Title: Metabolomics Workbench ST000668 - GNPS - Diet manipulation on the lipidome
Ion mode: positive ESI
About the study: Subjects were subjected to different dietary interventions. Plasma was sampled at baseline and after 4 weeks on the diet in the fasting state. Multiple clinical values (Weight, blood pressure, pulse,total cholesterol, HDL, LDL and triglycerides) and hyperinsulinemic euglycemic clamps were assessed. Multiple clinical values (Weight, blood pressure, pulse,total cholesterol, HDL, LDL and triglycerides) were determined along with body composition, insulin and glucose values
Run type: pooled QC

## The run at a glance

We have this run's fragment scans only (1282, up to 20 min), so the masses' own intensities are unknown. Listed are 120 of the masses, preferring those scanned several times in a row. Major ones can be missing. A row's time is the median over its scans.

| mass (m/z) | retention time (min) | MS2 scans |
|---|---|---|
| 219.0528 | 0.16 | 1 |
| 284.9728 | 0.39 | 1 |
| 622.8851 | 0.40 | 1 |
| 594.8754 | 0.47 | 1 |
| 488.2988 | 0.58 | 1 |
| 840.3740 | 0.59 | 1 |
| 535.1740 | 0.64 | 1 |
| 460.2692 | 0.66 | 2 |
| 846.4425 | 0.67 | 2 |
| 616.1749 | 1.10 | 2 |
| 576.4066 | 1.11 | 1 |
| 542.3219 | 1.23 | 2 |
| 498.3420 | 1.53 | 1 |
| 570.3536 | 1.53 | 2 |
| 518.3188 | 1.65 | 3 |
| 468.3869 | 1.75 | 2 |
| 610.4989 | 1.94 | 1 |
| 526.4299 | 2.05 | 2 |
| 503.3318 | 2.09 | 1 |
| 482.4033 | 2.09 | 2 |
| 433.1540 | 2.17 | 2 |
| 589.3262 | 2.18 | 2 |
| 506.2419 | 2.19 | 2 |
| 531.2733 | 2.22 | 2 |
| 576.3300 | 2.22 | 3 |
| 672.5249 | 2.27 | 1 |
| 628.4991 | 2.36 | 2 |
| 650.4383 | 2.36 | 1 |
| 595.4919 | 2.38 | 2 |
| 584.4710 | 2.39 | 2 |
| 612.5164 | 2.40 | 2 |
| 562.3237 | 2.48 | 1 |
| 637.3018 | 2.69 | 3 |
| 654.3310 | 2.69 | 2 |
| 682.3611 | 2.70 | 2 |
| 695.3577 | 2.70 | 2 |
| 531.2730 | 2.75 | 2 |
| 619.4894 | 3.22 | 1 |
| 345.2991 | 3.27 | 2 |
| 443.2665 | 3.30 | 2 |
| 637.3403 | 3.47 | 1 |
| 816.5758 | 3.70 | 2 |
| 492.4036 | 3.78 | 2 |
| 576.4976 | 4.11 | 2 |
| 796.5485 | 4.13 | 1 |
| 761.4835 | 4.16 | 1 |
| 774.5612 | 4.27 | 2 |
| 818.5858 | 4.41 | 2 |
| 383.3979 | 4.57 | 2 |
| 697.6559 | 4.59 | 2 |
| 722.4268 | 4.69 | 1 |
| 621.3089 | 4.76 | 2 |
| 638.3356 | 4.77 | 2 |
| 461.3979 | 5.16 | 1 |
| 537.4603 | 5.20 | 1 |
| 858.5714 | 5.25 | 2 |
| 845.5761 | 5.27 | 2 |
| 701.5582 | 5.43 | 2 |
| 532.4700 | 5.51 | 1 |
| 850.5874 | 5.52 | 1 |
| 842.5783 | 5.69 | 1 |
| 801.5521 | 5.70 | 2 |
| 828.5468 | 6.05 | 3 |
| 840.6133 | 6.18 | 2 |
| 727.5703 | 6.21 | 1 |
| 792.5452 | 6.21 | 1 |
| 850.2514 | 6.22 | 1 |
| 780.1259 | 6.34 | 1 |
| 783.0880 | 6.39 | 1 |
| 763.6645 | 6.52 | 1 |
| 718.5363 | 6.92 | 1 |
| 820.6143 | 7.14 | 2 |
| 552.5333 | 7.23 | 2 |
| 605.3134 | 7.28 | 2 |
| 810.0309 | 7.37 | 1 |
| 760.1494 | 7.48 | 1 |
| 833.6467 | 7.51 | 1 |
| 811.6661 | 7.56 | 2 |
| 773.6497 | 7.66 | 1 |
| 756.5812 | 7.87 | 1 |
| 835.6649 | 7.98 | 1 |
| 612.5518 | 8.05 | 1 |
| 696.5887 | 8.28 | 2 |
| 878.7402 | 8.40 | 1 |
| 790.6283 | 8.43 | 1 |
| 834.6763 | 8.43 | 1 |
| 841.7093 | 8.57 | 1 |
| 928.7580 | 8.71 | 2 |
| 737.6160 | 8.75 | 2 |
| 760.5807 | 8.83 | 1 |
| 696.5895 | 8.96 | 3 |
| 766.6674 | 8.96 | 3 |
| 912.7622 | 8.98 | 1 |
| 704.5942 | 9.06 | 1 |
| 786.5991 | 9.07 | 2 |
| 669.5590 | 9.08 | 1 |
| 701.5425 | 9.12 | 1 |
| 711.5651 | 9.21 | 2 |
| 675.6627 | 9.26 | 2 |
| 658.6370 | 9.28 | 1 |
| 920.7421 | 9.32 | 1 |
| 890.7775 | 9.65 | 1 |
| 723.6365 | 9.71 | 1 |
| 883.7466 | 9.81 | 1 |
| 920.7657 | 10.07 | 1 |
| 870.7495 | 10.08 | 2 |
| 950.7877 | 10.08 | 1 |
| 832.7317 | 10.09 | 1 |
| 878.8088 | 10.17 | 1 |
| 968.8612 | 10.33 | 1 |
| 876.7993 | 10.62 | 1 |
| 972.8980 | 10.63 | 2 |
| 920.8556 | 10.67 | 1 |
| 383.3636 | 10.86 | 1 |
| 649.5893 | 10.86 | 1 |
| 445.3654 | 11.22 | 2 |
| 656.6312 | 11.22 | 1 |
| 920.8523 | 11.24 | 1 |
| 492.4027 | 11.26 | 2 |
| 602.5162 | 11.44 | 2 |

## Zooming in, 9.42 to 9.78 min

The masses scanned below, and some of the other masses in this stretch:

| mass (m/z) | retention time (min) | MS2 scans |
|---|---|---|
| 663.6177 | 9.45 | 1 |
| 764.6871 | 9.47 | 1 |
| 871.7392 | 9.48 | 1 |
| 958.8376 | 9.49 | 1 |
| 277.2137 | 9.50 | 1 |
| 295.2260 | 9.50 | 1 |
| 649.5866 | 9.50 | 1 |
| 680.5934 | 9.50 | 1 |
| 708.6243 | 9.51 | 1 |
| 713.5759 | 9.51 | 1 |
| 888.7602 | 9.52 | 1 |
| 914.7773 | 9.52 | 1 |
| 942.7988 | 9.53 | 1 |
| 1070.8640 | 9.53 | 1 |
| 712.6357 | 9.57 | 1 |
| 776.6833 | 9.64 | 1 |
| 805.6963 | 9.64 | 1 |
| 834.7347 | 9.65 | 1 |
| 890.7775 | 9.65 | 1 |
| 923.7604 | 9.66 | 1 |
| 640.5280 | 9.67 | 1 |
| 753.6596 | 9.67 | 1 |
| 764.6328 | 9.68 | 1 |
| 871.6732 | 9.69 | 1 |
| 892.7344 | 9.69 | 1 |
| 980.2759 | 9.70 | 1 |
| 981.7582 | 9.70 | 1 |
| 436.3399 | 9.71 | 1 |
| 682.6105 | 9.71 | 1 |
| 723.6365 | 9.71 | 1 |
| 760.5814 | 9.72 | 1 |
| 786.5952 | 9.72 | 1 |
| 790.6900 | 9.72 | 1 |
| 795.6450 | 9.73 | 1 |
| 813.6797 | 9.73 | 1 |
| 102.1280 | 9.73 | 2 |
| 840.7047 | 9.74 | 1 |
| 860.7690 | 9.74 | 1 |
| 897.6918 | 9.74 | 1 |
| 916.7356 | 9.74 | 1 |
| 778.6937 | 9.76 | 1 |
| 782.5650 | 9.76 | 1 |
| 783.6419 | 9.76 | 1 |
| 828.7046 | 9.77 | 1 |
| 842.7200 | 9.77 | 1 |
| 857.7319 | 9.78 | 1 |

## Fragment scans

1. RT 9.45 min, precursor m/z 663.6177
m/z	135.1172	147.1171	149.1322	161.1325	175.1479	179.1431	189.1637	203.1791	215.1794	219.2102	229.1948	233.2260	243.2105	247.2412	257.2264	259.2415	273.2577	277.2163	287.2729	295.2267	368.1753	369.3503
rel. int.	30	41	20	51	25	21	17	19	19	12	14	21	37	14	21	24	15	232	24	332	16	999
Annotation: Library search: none. Formula candidates: C45H79N2O+ 0.08. Low-mass fragments fit 161.1325 C12H17+.

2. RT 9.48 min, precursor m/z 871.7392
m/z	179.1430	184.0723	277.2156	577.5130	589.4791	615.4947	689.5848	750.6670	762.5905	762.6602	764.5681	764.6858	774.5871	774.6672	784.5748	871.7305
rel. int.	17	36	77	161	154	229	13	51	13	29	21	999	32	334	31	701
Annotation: Tentative composition C55H99O7+. This ion alone may not settle the call.
Assigned peaks:
871.7305: C55H99O7+ precursor
615.4947: C39H67O5+
589.4791: C37H65O5+
277.2156: C18H29O2+

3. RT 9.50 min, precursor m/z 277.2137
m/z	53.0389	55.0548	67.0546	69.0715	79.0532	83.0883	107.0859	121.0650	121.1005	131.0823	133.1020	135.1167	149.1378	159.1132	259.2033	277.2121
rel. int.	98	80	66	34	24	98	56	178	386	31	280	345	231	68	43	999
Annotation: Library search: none. Formula candidates: C18H29O2+ 0.75. If C18H29O2+: fragments: 259.2033 C18H27O+, 135.1167 C10H15+, 133.1020 C10H13+, 121.1005 C9H13+, 121.0650 C8H9O+, 107.0859 C8H11+, 79.0532 C6H7+, 67.0546 C5H7+, 55.0548 C4H7+, 53.0389 C4H5+. Precursor loses H2O to 259.2033.

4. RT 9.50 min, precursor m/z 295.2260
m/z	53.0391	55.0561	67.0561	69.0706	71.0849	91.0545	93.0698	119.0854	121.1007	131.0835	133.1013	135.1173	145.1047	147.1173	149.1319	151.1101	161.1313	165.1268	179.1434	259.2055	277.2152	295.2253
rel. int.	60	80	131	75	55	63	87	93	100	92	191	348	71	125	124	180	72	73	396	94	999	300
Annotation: The ion is C18H31O3+.
Assigned peaks:
295.2253: C18H31O3+ precursor
277.2152: C18H29O2+ loss of H2O
259.2055: C18H27O+ loss of 2 H2O
179.1434: C12H19O+
165.1268: C11H17O+
161.1313: C12H17+
149.1319: C11H17+
147.1173: C11H15+
135.1173: C10H15+
133.1013: C10H13+
121.1007: C9H13+
119.0854: C9H11+
93.0698: C7H9+
91.0545: C7H7+
71.0849: C5H11+
69.0706: C5H9+
53.0391: C4H5+

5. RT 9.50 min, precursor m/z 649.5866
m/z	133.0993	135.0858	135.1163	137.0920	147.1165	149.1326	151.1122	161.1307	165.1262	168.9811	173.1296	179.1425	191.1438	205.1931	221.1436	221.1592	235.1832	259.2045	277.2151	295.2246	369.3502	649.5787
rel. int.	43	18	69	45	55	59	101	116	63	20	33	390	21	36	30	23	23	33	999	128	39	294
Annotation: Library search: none. Formula: undetermined. Low-mass fragments fit 149.1326 C11H17+, 147.1165 C11H15+, 135.1163 C10H15+.

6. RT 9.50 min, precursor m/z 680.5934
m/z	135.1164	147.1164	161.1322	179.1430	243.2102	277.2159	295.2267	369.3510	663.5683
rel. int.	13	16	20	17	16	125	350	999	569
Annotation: C45H78NO3+; most likely C45H74O3 as [M+NH4]+. No structure assigned. Class: Steroids and steroid derivatives.
Assigned peaks:
663.5683: C45H75O3+ loss of NH3
369.3510: C27H45+
295.2267: C18H31O3+
277.2159: C18H29O2+
Structure candidates for C45H74O3 [M+NH4]+, most likely first:
CCCCCc1oc(CCCCCCC(=O)OC2CCC3(C)C(=CCC4C3CCC3(C)C(C(C)CCCC(C)C)CCC43)C2)c(C)c1C (0.14)
CCCc1oc(CCCCCCCCC(=O)OC2CCC3(C)C(=CCC4C3CCC3(C)C(C(C)CCCC(C)C)CCC43)C2)c(C)c1C (0.10)
something else (0.76)

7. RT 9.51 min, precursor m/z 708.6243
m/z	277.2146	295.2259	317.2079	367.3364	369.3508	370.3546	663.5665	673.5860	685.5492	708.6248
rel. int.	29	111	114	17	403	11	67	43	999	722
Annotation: C47H82NO3+; most likely C47H78O3 as [M+NH4]+. No structure assigned.

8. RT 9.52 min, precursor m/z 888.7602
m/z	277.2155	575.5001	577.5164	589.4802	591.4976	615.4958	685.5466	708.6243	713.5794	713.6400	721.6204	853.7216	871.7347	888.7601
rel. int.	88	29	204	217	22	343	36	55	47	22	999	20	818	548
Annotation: The ion is C55H102NO7+. Class: Glycerolipids.
Assigned peaks:
888.7601: C55H102NO7+ precursor
871.7347: C55H99O7+ loss of NH3
615.4958: C39H67O5+
589.4802: C37H65O5+
577.5164: C37H69O4+
277.2155: C18H29O2+

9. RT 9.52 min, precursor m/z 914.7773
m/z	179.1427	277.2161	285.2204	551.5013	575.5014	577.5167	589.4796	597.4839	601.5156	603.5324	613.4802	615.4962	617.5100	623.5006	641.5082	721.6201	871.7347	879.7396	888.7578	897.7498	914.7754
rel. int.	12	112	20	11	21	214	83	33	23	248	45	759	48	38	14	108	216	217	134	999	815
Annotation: Tentative composition C57H104NO7+.
Assigned peaks:
914.7754: C57H104NO7+ precursor
897.7498: C57H101O7+ loss of NH3
888.7578: C55H102NO7+ loss of C2H2
879.7396: C57H99O6+ loss of H2O + NH3
871.7347: C55H99O7+ loss of C2H5N
617.5100: C39H69O5+
615.4962: C39H67O5+
613.4802: C39H65O5+
603.5324: C39H71O4+
589.4796: C37H65O5+
577.5167: C37H69O4+
277.2161: C18H29O2+

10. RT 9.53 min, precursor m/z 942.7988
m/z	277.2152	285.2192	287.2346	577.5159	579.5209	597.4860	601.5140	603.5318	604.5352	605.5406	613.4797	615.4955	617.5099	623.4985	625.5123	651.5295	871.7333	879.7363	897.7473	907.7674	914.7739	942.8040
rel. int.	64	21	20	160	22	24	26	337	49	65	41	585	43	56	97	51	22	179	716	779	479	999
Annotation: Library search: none. Formula: undetermined. Precursor loses C2H4 to 914.7739, H2O + NH3 to 907.7674, C2H7N to 897.7473.

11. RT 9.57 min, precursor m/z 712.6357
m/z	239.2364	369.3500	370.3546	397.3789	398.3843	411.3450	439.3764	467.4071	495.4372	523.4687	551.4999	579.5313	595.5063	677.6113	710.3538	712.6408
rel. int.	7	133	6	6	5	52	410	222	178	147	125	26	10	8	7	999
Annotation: Tentative composition C43H86NO6+.
Assigned peaks:
712.6408: C43H86NO6+ precursor
579.5313: C37H71O4+
551.4999: C35H67O4+
523.4687: C33H63O4+
495.4372: C31H59O4+
467.4071: C29H55O4+
439.3764: C27H51O4+
411.3450: C25H47O4+
369.3500: C27H45+

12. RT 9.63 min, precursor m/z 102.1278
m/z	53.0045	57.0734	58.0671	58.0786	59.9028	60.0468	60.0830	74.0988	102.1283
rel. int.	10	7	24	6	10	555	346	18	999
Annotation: Tentative composition C6H16N+.

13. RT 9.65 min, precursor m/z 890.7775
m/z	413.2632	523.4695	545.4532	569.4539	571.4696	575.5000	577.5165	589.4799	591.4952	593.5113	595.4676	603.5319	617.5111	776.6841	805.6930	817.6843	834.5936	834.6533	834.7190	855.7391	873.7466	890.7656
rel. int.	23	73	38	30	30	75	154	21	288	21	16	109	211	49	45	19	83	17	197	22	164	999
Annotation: The ion is C55H104NO7+. Class: Glycerolipids.
Assigned peaks:
873.7466: C55H101O7+ loss of NH3
855.7391: C55H99O6+ loss of H2O + NH3
834.7190: C51H96NO7+ loss of C4H8
817.6843: C51H93O7+ loss of C4H11N
805.6930: C50H93O7+ loss of C5H11N
776.6841: C52H90NO3+
617.5111: C39H69O5+
603.5319: C39H71O4+
593.5113: C37H69O5+
591.4952: C37H67O5+
589.4799: C37H65O5+
577.5165: C37H69O4+
575.5000: C37H67O4+
545.4532: C35H61O4+
523.4695: C33H63O4+

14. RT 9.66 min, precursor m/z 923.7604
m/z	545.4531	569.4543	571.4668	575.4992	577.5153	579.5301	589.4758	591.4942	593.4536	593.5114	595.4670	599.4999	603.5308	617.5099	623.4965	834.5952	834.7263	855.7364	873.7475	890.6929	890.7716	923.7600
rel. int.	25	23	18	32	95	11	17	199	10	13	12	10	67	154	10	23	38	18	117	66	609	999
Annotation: Tentative composition C57H104NaO7+. This ion alone may not settle the call.

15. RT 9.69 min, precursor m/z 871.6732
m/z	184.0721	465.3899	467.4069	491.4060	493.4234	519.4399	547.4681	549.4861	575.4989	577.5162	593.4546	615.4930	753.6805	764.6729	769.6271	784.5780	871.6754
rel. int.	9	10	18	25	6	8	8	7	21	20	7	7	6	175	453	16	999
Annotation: Tentative composition C55H92NaO6+.

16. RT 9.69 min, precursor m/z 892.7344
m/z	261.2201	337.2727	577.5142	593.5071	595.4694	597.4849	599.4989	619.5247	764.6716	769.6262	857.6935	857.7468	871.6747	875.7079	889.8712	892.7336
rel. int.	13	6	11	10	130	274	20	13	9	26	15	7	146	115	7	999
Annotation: Level 3: TG 54:8 | C57H94O6 | [M+NH4]+.
Assigned peaks:
892.7336: C57H98NO6+ precursor
875.7079: C57H95O6+ loss of NH3
857.6935: C57H93O5+ loss of H2O + NH3
769.6262: C49H85O6+
619.5247: C39H71O5+
599.4989: C39H67O4+
597.4849: C39H65O4+
595.4694: C39H63O4+
261.2201: C18H29O+

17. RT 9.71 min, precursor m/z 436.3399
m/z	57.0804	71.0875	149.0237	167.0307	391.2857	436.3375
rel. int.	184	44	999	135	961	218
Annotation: Tentative composition C26H46NO4+. Class: Benzene and substituted derivatives.
Assigned peaks:
436.3375: C26H46NO4+ precursor
391.2857: C24H39O4+ loss of C2H7N
149.0237: C8H5O3+
Structure candidates for C26H42O4 [M+NH4]+, most likely first:
Dinonyl phthalate, CCCCCCCCCOC(=O)c1ccccc1C(=O)OCCCCCCCCC (0.25)
Octyl decyl phthalate, CCCCCCCCCCOC(=O)c1ccccc1C(=O)OCCCCCCCC (0.08)
2-octadecoxycarbonylbenzoic acid, CCCCCCCCCCCCCCCCCCOC(=O)c1ccccc1C(=O)O (0.07)
2-(2-methylheptadecan-4-yloxycarbonyl)benzoic acid, CCCCCCCCCCCCCC(CC(C)C)OC(=O)c1ccccc1C(=O)O (0.04)
something else (0.56)

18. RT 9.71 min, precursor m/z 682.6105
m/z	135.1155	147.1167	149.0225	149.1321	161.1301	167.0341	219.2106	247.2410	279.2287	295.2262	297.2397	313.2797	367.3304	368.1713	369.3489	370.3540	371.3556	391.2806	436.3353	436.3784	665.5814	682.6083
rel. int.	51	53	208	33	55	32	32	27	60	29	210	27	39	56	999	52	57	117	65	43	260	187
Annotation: [M+NH4]+ of CE 18:2;O, C45H76O3.
Assigned peaks:
682.6083: C45H80NO3+ precursor
665.5814: C45H77O3+ loss of NH3
436.3784: C27H50NO3+
369.3489: C27H45+
297.2397: C18H33O3+
149.0225: C8H5O3+
147.1167: C11H15+
135.1155: C10H15+

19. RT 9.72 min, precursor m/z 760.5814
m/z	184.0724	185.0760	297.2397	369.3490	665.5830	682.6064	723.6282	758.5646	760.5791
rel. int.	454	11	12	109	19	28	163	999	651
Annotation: The ion is C42H83NO8P+.

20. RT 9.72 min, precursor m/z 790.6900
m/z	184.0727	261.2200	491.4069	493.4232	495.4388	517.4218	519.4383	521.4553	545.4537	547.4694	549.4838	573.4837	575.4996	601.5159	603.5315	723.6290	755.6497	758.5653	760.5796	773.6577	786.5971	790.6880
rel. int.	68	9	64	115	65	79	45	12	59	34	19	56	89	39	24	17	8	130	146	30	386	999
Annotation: [M+NH4]+ of TG 46:3, C49H88O6 (rule-based lipid annotation).
Assigned peaks:
790.6880: C49H92NO6+ precursor
773.6577: C49H89O6+ loss of NH3
723.6290: C48H83O4+
603.5315: C39H71O4+
601.5159: C39H69O4+
575.4996: C37H67O4+
573.4837: C37H65O4+
549.4838: C35H65O4+
547.4694: C35H63O4+
545.4537: C35H61O4+
519.4383: C33H59O4+
517.4218: C33H57O4+
495.4388: C31H59O4+
493.4232: C31H57O4+
491.4069: C31H55O4+

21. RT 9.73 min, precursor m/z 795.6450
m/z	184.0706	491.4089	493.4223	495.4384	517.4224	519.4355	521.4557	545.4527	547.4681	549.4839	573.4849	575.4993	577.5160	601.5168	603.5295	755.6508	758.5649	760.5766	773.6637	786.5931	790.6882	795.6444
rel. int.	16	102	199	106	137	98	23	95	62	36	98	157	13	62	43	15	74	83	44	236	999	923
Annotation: Elutes with scan 20, and together they fit one molecule, C49H88O6, as [M+NH4]+ there and [M+Na]+ here. The ion is then C49H88NaO6+.

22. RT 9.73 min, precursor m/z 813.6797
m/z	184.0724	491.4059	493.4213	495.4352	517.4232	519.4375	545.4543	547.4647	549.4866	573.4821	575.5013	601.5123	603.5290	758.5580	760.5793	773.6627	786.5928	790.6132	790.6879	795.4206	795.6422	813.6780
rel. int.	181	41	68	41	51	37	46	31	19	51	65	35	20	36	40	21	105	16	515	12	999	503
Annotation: C47H94N2O6P+; most likely C47H93N2O6P as [M+H]+. No structure assigned. Class: Sphingolipids. A better scan would help confirm this.
Assigned peaks:
813.6780: C47H94N2O6P+ precursor
184.0724: C5H15NO4P+

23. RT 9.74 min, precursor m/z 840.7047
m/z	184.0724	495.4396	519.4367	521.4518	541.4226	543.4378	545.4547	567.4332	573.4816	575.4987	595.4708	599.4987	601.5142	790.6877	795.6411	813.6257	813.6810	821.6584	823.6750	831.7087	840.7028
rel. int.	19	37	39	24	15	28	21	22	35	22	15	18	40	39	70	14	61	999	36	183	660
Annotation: The ion is C53H94NO6+. Some main peaks are unassigned, so the spectrum may be mixed.

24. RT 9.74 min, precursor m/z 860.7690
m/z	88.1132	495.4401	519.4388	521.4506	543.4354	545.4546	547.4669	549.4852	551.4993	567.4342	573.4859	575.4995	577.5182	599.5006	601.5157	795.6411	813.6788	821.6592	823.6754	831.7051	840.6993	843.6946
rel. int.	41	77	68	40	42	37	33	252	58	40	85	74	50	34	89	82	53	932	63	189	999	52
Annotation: Tentative composition C54H102NO6+. A better scan would help confirm this. Some main peaks are unassigned, so the spectrum may be mixed.

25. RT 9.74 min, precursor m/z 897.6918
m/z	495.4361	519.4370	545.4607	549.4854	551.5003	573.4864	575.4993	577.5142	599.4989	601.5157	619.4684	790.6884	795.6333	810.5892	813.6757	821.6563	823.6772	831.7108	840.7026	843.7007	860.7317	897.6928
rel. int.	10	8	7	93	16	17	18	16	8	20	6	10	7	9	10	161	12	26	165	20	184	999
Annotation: Elutes with scan 16, and the two masses fit one molecule, C57H94O6, as [M+NH4]+ there and [M+Na]+ here. So this ion is probably C57H94NaO6+.
Assigned peaks:
897.6928: C57H94NaO6+ precursor
821.6563: C51H90NaO6+ loss of C6H4

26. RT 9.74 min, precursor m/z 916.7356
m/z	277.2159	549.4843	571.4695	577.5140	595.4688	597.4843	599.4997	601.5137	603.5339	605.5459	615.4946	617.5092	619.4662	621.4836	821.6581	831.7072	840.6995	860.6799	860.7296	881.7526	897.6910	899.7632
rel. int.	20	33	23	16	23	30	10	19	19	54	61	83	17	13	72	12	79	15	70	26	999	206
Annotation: The ion is C59H98NO6+. Some main peaks are unassigned, so the spectrum may be mixed.

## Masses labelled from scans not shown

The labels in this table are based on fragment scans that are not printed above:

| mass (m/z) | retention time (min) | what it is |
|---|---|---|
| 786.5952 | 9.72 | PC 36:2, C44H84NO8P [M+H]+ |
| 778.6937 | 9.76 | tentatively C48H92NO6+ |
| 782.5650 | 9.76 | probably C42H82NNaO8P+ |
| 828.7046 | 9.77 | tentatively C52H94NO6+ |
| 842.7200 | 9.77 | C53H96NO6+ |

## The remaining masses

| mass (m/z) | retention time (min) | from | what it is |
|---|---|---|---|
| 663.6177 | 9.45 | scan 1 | unassigned |
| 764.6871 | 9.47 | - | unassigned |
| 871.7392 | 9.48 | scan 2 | tentatively C55H99O7+ |
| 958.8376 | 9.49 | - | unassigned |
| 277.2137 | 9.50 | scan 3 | unassigned |
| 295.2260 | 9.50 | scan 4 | C18H31O3+ |
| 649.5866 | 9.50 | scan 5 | unassigned |
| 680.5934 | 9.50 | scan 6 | probably C45H74O3 [M+NH4]+ |
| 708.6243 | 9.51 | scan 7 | probably C47H78O3 [M+NH4]+ |
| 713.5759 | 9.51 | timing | probably [M+Na]+ of the molecule that gives 708.6243 (C47H78O3) |
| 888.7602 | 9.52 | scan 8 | C55H102NO7+ |
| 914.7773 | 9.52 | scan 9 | tentatively C57H104NO7+ |
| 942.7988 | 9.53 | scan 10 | unassigned |
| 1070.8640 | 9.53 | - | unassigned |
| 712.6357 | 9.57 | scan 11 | tentatively C43H86NO6+ |
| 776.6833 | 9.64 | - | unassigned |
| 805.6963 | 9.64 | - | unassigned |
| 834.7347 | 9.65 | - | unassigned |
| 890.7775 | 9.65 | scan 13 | C55H104NO7+ |
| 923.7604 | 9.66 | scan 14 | tentatively C57H104NaO7+ |
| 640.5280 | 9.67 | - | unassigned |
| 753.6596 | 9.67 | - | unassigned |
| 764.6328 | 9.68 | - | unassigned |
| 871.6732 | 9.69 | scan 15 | tentatively C55H92NaO6+ |
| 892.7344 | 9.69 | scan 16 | TG 54:8, C57H94O6 [M+NH4]+ |
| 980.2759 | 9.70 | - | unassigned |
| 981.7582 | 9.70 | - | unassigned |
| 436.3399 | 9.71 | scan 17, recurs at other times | tentatively C26H46NO4+ (perhaps background, or a peak's tail) |
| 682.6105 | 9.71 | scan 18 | CE 18:2;O, C45H76O3 [M+NH4]+ |
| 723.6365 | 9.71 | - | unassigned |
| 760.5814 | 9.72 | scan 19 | probably C42H83NO8P+ |
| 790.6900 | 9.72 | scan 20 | TG 46:3, C49H88O6 [M+NH4]+ |
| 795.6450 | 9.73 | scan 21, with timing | probably [M+Na]+ of the molecule that gives 790.6900 (TG 46:3) |
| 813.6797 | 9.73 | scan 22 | probably C47H93N2O6P [M+H]+ |
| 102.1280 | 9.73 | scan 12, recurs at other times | tentatively C6H16N+ (perhaps background, or a peak's tail) |
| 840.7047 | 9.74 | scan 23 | probably C53H94NO6+ (the spectrum may be mixed) |
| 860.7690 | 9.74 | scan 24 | tentatively C54H102NO6+ (the spectrum may be mixed) |
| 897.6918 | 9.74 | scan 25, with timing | probably [M+Na]+ of the molecule that gives 892.7344 (TG 54:8) |
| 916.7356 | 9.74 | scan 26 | probably C59H98NO6+ (the spectrum may be mixed) |
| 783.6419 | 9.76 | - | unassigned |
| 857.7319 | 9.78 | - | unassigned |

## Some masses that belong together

- At 9.51 min, 2 masses probably come from one molecule, C47H78O3: 708.6243 [M+NH4]+ and 713.5759 [M+Na]+.
- At 9.69 min, 2 masses probably come from one molecule, TG 54:8 (C57H94O6): 892.7344 [M+NH4]+ and 897.6918 [M+Na]+.
- At 9.72 min, 2 masses probably come from one molecule, TG 46:3 (C49H88O6): 790.6900 [M+NH4]+ and 795.6450 [M+Na]+.